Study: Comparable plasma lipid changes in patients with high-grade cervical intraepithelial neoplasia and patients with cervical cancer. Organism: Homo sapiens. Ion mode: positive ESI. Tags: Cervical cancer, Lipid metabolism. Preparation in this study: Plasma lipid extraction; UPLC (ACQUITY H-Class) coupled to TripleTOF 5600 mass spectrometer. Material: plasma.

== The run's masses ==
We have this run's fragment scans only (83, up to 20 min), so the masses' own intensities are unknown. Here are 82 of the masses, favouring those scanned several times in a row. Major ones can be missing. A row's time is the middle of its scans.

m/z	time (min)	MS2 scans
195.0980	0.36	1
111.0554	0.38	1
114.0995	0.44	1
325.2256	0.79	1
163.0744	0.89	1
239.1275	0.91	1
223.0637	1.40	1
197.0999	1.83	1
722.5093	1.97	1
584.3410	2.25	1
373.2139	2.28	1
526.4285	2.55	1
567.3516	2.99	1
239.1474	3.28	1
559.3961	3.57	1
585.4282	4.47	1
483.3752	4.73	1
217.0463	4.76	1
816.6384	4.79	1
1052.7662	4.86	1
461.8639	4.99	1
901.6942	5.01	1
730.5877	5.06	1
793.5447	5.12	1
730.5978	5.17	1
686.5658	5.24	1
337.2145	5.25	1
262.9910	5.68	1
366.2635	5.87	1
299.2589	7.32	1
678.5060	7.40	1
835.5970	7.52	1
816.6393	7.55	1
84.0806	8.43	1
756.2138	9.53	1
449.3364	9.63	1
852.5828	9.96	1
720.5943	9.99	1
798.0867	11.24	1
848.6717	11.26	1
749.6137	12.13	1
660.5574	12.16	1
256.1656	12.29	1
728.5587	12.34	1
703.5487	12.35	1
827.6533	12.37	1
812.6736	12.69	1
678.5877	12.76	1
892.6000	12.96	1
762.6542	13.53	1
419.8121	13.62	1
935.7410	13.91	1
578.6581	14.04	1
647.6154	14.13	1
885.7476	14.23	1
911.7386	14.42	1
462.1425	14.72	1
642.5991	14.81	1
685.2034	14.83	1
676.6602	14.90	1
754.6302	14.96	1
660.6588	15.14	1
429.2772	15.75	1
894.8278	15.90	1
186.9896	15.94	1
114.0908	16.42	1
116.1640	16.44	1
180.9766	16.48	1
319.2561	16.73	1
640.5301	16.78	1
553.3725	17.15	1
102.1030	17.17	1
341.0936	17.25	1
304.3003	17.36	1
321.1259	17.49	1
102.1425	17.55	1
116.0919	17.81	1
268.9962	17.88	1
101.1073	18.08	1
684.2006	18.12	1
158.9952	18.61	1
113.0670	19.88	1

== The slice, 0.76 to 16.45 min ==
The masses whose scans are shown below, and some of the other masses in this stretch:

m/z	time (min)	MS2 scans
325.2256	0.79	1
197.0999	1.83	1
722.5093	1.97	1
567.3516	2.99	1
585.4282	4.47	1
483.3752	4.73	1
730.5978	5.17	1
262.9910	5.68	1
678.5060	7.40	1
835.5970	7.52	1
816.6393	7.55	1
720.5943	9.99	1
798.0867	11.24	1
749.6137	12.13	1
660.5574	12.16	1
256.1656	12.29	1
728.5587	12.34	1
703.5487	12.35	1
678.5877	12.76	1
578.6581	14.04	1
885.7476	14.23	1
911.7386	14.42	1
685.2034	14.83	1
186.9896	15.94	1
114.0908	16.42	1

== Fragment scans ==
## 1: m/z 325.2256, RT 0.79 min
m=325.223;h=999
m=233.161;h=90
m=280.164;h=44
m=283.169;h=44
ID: Tentative composition C21H29N2O+.

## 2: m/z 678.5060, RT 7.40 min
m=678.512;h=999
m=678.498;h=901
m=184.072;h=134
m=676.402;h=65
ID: Tentatively the lipid PC 28:0 (C36H72NO8P, [M+H]+).
Annotated peaks: 184.072 = C5H15NO4P+ | 678.512 = C36H73NO8P+ (precursor)

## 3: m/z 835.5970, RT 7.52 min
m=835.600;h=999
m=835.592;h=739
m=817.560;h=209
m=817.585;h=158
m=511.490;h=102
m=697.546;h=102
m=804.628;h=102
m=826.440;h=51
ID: Probably Hex2Cer 32:1;O2, C44H83NO13, as [M+H]+. The selected precursor is its M+1 isotope peak.

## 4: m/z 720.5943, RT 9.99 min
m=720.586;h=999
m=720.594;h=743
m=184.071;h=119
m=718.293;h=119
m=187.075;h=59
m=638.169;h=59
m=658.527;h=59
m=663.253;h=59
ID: Tentative composition C40H83NO7P+.

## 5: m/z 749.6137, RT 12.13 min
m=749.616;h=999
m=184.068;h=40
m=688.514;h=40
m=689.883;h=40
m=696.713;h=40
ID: Tentative composition C41H86N2O7P+.

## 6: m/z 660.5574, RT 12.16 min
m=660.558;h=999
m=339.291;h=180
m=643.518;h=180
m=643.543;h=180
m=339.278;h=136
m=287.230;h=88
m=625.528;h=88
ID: The ion is C41H74NO5+.

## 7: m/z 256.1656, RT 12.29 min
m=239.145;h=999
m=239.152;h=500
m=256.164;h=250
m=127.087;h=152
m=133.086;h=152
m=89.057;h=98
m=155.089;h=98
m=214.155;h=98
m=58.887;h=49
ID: Tentative composition C12H22N3O3+. The call may need more than this one scan.

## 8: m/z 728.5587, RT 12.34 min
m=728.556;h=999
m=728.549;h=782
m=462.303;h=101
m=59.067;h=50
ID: Tentative composition C41H79NO7P+. This scan alone may not settle the call.

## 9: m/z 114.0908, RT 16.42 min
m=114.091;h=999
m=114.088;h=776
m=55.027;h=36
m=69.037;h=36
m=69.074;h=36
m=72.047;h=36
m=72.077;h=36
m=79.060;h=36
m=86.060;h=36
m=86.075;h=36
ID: Tentative composition C6H12NO+.

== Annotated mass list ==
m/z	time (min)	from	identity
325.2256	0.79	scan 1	tentatively C21H29N2O+
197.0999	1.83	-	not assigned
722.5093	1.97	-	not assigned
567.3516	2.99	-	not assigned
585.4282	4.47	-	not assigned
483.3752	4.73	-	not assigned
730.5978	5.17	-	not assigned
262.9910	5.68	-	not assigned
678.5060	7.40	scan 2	tentatively PC 28:0, C36H72NO8P [M+H]+
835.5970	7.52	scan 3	perhaps an isotope peak of C44H84NO13+
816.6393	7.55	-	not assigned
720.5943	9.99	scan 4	tentatively C40H83NO7P+
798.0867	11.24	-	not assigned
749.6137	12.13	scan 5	tentatively C41H86N2O7P+
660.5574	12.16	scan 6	probably C41H74NO5+
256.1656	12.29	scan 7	tentatively C12H22N3O3+
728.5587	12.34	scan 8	tentatively C41H79NO7P+
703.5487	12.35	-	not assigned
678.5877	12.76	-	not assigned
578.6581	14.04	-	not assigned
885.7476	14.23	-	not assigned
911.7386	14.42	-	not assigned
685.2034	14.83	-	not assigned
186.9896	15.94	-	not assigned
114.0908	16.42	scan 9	tentatively C6H12NO+